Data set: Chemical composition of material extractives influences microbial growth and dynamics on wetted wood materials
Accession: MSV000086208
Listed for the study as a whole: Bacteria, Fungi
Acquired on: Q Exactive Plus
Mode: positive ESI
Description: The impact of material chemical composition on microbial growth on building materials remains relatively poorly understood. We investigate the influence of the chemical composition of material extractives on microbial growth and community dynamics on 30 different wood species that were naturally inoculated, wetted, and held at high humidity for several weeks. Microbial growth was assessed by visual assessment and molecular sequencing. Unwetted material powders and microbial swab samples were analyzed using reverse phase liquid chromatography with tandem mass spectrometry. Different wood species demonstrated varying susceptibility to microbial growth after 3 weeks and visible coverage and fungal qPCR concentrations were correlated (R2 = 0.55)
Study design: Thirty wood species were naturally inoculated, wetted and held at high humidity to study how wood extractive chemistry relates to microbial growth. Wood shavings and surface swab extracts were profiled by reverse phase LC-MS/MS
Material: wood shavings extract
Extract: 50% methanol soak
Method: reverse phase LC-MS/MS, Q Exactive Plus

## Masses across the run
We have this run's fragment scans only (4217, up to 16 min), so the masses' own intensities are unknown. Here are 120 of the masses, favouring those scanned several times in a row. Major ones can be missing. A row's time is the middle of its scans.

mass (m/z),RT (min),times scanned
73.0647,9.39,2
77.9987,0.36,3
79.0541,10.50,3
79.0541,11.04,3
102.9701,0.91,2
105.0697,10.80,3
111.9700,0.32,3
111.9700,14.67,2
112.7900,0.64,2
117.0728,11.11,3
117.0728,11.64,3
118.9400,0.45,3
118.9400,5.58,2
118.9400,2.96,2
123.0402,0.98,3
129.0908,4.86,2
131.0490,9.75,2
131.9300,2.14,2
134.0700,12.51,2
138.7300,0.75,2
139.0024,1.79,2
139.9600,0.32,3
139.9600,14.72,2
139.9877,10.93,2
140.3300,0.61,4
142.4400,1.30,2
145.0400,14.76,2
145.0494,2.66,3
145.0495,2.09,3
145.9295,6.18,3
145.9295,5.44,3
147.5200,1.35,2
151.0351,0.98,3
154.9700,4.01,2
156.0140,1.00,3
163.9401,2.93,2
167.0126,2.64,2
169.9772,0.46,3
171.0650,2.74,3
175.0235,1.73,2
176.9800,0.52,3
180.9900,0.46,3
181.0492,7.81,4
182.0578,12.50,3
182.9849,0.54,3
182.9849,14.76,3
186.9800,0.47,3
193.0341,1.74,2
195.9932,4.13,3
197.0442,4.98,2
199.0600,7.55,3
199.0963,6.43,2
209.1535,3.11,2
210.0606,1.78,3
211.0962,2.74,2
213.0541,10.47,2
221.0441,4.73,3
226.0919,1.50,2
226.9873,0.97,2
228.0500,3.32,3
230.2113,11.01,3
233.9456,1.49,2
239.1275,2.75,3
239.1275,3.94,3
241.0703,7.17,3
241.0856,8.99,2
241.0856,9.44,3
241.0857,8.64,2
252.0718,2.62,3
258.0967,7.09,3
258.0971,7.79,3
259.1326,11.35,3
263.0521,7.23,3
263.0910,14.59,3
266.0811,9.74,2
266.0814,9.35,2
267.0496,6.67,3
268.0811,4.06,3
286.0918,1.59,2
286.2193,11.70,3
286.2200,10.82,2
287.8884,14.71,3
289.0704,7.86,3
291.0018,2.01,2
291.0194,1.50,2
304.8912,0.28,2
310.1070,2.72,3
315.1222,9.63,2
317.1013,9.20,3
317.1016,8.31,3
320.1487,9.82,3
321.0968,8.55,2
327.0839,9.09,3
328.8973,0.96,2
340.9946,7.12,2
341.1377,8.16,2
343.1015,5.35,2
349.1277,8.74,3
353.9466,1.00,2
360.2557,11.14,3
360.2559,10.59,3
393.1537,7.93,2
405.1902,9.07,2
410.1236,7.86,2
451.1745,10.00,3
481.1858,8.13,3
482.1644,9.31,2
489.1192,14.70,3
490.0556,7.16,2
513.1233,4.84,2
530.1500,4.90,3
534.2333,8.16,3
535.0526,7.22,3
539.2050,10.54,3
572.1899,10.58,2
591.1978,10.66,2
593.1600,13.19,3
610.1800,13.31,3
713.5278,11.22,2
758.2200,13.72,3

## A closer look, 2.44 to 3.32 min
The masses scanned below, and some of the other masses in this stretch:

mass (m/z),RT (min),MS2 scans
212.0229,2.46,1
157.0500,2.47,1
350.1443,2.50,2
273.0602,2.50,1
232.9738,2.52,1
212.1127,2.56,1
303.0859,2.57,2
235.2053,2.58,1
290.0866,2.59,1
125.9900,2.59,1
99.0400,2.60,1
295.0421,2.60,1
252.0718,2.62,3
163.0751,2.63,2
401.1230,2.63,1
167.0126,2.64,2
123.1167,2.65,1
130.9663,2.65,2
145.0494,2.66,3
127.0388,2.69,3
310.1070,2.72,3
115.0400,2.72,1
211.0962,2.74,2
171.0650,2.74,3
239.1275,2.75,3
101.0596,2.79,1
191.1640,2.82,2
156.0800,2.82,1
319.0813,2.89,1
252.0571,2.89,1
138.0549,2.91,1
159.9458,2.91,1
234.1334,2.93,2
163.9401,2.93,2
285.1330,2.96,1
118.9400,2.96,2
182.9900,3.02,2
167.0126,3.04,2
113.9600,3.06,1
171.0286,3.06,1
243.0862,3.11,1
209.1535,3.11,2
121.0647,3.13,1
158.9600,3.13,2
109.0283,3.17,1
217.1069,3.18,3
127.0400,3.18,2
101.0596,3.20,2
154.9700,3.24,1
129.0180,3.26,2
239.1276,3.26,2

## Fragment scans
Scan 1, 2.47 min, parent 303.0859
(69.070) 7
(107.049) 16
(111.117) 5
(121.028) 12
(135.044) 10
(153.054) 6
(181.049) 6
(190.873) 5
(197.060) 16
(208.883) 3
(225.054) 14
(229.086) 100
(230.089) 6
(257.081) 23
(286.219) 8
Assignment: Likely formula C16H14O6 ([M+H]+, ion C16H15O6+).
Peak assignments: 257.081 = C15H13O4+ (CH2O2 lost); 229.086 = C14H13O3+ (C2H2O3 lost); 225.054 = C14H9O3+ (C2H6O3 lost); 197.060 = C13H9O2+; 181.049 = C9H9O4+; 153.054 = C8H9O3+; 135.044 = C8H7O2+; 121.028 = C7H5O2+; 107.049 = C7H7O+; 69.070 = C5H9+

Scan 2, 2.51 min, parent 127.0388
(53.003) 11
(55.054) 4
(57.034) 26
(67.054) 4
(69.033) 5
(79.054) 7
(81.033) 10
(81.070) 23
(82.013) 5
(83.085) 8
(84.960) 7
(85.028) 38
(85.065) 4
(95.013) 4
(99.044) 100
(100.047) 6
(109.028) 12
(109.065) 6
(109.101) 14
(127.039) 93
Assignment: Ion formula C6H7O3+; adduct and structure open.
Peak assignments: 127.039 = C6H7O3+ precursor; 109.028 = C6H5O2+ (H2O lost); 99.044 = C5H7O2+ (CO lost); 95.013 = C5H3O2+ (CH4O lost); 85.028 = C4H5O2+ (C2H2O lost); 81.033 = C5H5O+ (CH2O2 lost); 69.033 = C4H5O+ (C2H2O2 lost); 57.034 = C3H5O+ (C3H2O2 lost); 53.003 = C3HO+ (C3H6O2 lost)

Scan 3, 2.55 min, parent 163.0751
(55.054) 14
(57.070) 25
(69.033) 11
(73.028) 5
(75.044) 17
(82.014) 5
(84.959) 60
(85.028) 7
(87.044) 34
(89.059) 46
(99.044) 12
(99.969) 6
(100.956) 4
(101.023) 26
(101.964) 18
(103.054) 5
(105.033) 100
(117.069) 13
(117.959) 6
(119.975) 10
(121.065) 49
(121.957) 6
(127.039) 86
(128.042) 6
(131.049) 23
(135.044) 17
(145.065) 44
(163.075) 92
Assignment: Ion formula C10H11O2+; adduct and structure open. May be an in-source fragment.
Peak assignments: 163.075 = C10H11O2+ precursor; 145.065 = C10H9O+ (H2O lost); 135.044 = C8H7O2+ (C2H4 lost); 131.049 = C9H7O+ (CH4O lost); 121.065 = C8H9O+ (C2H2O lost); 117.069 = C9H9+ (CH2O2 lost); 105.033 = C7H5O+ (C3H6O lost); 103.054 = C8H7+ (C2H4O2 lost); 99.044 = C5H7O2+ (C5H4 lost); 87.044 = C4H7O2+ (C6H4 lost); 85.028 = C4H5O2+ (C6H6 lost); 75.044 = C3H7O2+ (C7H4 lost); 73.028 = C3H5O2+ (C7H6 lost); 69.033 = C4H5O+ (C6H6O lost); 55.054 = C4H7+

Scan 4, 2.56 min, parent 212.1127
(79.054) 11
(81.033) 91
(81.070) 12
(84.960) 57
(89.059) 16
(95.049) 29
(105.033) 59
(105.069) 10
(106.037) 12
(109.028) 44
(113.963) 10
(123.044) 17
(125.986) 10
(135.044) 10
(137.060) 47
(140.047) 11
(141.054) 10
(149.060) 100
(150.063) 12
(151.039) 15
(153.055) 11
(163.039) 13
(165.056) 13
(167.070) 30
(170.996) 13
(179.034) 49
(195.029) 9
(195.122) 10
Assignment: Likely formula C7H14O6 ([M+NH4]+, ion C7H18NO6+). Some main peaks are unassigned, so the spectrum may be mixed.

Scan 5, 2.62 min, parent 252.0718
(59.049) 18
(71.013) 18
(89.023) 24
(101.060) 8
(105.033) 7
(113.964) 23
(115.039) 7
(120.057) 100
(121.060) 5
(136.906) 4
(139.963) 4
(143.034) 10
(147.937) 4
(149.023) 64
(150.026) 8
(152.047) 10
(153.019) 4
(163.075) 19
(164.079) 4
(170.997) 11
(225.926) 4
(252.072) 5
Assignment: Probably not a sample metabolite as such: calcium adduct ion, CaC8H20O4S+.

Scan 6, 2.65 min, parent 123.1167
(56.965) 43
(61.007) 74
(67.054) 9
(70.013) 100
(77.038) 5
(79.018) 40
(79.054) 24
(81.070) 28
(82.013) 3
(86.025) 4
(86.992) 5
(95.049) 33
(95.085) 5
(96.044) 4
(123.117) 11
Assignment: Best ion formula, uncertain: C9H15+. This spectrum alone may not be enough to confirm it. Some main peaks are unassigned, so the spectrum may be mixed.

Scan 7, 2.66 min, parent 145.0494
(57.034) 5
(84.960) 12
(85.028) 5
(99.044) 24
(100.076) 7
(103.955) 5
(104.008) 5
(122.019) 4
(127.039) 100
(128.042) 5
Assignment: Ion formula C6H9O4+; adduct and structure open.
Peak assignments: 127.039 = C6H7O3+ (H2O lost); 99.044 = C5H7O2+ (CH2O2 lost); 85.028 = C4H5O2+ (C2H4O2 lost); 57.034 = C3H5O+ (C3H4O3 lost)

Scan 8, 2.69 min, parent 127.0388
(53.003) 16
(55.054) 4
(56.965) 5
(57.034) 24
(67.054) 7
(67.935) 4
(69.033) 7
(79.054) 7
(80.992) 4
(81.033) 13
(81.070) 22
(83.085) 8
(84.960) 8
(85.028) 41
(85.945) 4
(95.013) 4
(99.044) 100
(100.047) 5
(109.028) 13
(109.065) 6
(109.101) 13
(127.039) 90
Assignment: Ion formula C6H7O3+; adduct and structure open.
Peak assignments: 127.039 = C6H7O3+ precursor; 109.028 = C6H5O2+ (H2O lost); 99.044 = C5H7O2+ (CO lost); 95.013 = C5H3O2+ (CH4O lost); 85.028 = C4H5O2+ (C2H2O lost); 81.033 = C5H5O+ (CH2O2 lost); 69.033 = C4H5O+ (C2H2O2 lost); 57.034 = C3H5O+ (C3H2O2 lost); 53.003 = C3HO+ (C3H6O2 lost)

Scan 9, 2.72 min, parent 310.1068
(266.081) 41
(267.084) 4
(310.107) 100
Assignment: Best ion formula, uncertain: C18H16NO4+.
Peak assignments: 310.107 = C18H16NO4+ precursor; 266.081 = C16H12NO3+ (C2H4O lost)

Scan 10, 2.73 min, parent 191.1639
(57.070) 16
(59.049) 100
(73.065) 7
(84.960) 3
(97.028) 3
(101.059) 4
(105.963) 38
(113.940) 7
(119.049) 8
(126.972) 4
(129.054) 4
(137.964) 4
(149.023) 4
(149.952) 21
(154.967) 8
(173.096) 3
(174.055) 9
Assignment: Likely formula C10H22O3 ([M+H]+, ion C10H23O3+). Class: Organooxygen compounds.
Peak assignments: 73.065 = C4H9O+; 59.049 = C3H7O+; 57.070 = C4H9+
Chance of each structure for C10H22O3 [M+H]+: 0.18 1-(1-butoxypropan-2-yloxy)propan-2-ol, CCCCOCC(C)OCC(C)O; 0.05 2-(2-butoxypropoxy)propan-1-ol, CCCCOC(C)COC(C)CO; 0.77 other

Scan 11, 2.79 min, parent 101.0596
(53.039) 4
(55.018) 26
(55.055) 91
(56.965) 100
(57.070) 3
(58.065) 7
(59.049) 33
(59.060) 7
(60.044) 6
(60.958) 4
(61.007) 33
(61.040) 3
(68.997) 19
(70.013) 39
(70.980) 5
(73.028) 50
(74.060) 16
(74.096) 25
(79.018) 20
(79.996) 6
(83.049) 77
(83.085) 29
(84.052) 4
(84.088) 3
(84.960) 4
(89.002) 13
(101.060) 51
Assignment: Likely formula C5H8O2 ([M+H]+, ion C5H9O2+).

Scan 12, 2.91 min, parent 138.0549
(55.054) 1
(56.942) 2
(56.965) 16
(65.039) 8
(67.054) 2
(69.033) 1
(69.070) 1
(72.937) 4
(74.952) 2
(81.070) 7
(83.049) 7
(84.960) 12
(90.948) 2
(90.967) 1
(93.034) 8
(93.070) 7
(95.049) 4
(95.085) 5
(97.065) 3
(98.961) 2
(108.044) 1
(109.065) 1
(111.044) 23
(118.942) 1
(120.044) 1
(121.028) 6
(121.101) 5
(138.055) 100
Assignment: Ion formula C7H8NO2+; adduct and structure open.

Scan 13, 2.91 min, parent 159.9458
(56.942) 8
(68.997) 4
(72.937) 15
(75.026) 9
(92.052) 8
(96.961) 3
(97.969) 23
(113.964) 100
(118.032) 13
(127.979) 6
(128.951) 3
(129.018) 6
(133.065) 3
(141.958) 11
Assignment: Likely inorganic or metal-containing ion.

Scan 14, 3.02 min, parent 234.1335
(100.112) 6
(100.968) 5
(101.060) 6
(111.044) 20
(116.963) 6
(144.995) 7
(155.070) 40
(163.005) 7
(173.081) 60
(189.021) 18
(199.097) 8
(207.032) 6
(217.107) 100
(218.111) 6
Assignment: [M+NH4]+ of C10H16O5, probably Lactone G (AA-DEG), O=C1CCCCC(=O)OCCOCCO1.
Peak assignments: 217.107 = C10H17O5+ (NH3 lost); 199.097 = C10H15O4+ (H2O + NH3 lost); 173.081 = C8H13O4+ (C2H7NO lost); 155.070 = C8H11O3+; 111.044 = C6H7O2+; 101.060 = C5H9O2+
Chance of each structure for C10H16O5 [M+NH4]+: 0.82 Lactone G (AA-DEG), O=C1CCCCC(=O)OCCOCCO1; 0.18 other

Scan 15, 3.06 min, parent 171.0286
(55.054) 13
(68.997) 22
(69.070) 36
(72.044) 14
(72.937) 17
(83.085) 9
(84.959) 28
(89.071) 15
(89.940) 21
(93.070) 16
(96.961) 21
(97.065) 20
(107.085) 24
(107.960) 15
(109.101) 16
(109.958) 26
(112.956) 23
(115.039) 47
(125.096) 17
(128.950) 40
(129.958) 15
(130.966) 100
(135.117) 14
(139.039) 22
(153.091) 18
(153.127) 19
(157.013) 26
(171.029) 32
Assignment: Likely formula C7H6O5 ([M+H]+, ion C7H7O5+). Some main peaks are unassigned, so the spectrum may be mixed.

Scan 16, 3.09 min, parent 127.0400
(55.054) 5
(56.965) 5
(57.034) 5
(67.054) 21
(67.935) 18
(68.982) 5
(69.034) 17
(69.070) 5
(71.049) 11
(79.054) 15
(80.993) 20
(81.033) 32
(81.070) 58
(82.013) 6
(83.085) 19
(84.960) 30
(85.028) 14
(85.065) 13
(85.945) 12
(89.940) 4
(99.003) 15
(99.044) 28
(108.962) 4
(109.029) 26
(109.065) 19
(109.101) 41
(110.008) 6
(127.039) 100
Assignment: Best ion formula, uncertain: C6H7O3+.

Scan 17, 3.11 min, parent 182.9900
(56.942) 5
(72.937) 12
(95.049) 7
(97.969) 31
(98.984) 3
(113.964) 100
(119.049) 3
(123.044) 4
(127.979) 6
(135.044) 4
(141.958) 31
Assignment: Likely inorganic or metal-containing ion.

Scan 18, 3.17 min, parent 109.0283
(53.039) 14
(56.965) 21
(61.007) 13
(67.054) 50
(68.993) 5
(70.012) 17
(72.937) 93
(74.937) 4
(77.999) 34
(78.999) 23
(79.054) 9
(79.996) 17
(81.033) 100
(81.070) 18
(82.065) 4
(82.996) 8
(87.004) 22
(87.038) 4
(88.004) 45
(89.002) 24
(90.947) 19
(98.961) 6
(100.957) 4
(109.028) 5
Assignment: Best ion formula, uncertain: C6H5O2+. Some main peaks are unassigned, so the spectrum may be mixed.

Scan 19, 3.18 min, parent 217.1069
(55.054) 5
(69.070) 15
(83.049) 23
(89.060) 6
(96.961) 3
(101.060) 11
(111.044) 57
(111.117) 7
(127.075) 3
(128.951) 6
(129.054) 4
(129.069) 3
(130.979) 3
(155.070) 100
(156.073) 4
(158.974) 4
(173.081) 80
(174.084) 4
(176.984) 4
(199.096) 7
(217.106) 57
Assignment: [M+H]+ of C10H16O5; best candidate, uncertain: Lactone G (AA-DEG), O=C1CCCCC(=O)OCCOCCO1.
Peak assignments: 217.106 = C10H17O5+ precursor; 199.096 = C10H15O4+ (H2O lost); 173.081 = C8H13O4+ (C2H4O lost); 155.070 = C8H11O3+ (C2H6O2 lost); 129.054 = C6H9O3+ (C4H8O2 lost); 111.117 = C8H15+; 111.044 = C6H7O2+; 101.060 = C5H9O2+; 89.060 = C4H9O2+; 83.049 = C5H7O+; 69.070 = C5H9+; 55.054 = C4H7+
Chance of each structure: 0.66 Lactone G (AA-DEG), O=C1CCCCC(=O)OCCOCCO1 as [M+H]+; 0.07 bis(2-hydroxyethyl) hexanedioate, O=C(CCCCC(=O)OCCO)OCCO as [M+H-H2O]+; 0.06 6-[2-(2-hydroxyethoxy)ethoxy]-6-oxohexanoic acid, O=C(O)CCCCC(=O)OCCOCCO as [M+H-H2O]+; 0.21 other

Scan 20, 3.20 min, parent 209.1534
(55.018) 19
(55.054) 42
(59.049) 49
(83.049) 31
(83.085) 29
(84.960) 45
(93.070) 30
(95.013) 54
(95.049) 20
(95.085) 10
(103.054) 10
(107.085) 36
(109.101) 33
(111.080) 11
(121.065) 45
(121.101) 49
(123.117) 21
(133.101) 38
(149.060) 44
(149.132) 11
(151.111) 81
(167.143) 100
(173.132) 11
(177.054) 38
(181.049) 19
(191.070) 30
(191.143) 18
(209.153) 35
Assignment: Likely formula C13H20O2 ([M+H]+, ion C13H21O2+).
Peak assignments: 209.153 = C13H21O2+ precursor; 191.143 = C13H19O+ (H2O lost); 173.132 = C13H17+ (2 H2O lost); 167.143 = C11H19O+ (C2H2O lost); 151.111 = C10H15O+ (C3H6O lost); 149.132 = C11H17+ (C2H4O2 lost); 133.101 = C10H13+ (C3H8O2 lost); 123.117 = C9H15+ (C4H6O2 lost); 121.101 = C9H13+ (C4H8O2 lost); 121.065 = C8H9O+ (C5H12O lost); 111.080 = C7H11O+ (C6H10O lost); 109.101 = C8H13+; 107.085 = C8H11+; 103.054 = C8H7+; 95.085 = C7H11+; 95.049 = C6H7O+; 95.013 = C5H3O2+; 93.070 = C7H9+; 83.085 = C6H11+; 83.049 = C5H7O+; 59.049 = C3H7O+; 55.054 = C4H7+; 55.018 = C3H3O+

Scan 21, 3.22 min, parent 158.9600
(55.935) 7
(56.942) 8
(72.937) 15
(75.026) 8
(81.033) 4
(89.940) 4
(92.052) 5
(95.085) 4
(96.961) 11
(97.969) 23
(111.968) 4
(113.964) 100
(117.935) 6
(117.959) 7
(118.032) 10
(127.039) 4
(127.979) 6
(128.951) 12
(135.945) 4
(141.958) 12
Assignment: Likely inorganic or metal-containing ion.

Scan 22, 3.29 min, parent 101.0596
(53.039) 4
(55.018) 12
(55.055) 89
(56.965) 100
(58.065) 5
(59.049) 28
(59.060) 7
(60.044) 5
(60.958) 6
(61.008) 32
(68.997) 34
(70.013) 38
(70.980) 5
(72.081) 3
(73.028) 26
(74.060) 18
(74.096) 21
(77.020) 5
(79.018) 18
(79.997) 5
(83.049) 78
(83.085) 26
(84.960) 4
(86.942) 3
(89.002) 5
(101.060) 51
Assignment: Likely formula C5H8O2 ([M+H]+, ion C5H9O2+).

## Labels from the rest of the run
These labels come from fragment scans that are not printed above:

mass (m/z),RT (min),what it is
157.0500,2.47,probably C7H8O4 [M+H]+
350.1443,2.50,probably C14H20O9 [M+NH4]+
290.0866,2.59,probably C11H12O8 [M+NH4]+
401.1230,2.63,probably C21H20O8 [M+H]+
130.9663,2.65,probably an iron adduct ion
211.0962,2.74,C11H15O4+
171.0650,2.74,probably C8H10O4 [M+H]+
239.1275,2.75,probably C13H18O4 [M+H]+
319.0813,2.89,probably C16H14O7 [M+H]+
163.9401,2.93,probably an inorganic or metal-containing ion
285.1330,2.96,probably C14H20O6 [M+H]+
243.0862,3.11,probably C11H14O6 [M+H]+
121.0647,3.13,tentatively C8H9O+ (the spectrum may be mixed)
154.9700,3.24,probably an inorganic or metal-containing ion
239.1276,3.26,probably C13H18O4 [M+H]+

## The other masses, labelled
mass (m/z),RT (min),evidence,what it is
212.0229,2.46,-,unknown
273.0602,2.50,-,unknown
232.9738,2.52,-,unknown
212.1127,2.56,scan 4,probably C7H14O6 [M+NH4]+ (the spectrum may be mixed)
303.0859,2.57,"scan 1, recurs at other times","probably C16H14O6 [M+H]+ (perhaps background, or a peak's tail)"
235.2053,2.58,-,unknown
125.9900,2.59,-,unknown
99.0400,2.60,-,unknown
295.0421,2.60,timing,probably [M+Na]+ of the molecule that gives 290.0866 (C11H12O8)
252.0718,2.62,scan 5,probably a calcium adduct ion
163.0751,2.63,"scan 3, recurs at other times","C10H11O2+ (perhaps background, or a peak's tail)"
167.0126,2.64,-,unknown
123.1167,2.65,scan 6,tentatively C9H15+ (the spectrum may be mixed)
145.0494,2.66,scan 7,C6H9O4+
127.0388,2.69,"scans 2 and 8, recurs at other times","C6H7O3+ (perhaps background, or a peak's tail)"
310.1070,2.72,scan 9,tentatively C18H16NO4+
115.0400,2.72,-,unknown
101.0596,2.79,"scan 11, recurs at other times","probably C5H8O2 [M+H]+ (perhaps background, or a peak's tail)"
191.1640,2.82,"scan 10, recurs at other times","probably C10H22O3 [M+H]+ (perhaps background, or a peak's tail)"
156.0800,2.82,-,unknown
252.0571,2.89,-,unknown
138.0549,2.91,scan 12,probably C7H8NO2+
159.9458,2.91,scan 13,probably an inorganic or metal-containing ion
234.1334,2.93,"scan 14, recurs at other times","likely Lactone G (AA-DEG), C10H16O5 [M+NH4]+, usually a lab contaminant (perhaps background, or a peak's tail)"
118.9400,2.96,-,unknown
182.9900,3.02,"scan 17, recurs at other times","probably an inorganic or metal-containing ion (perhaps background, or a peak's tail)"
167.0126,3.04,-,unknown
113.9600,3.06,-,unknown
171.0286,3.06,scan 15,probably C7H6O5 [M+H]+ (the spectrum may be mixed)
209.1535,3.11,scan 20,probably C13H20O2 [M+H]+
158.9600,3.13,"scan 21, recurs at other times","probably an inorganic or metal-containing ion (perhaps background, or a peak's tail)"
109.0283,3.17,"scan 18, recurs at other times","tentatively C6H5O2+ (the spectrum may be mixed) (perhaps background, or a peak's tail)"
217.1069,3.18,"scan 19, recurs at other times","tentatively Lactone G (AA-DEG), C10H16O5 [M+H]+, usually a lab contaminant (perhaps background, or a peak's tail)"
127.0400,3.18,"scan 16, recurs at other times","tentatively C6H7O3+ (perhaps background, or a peak's tail)"
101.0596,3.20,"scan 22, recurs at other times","probably C5H8O2 [M+H]+ (perhaps background, or a peak's tail)"
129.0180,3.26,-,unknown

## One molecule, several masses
- At 2.59 min, 2 masses probably come from one molecule, C11H12O8: 290.0866 [M+NH4]+ and 295.0421 [M+Na]+.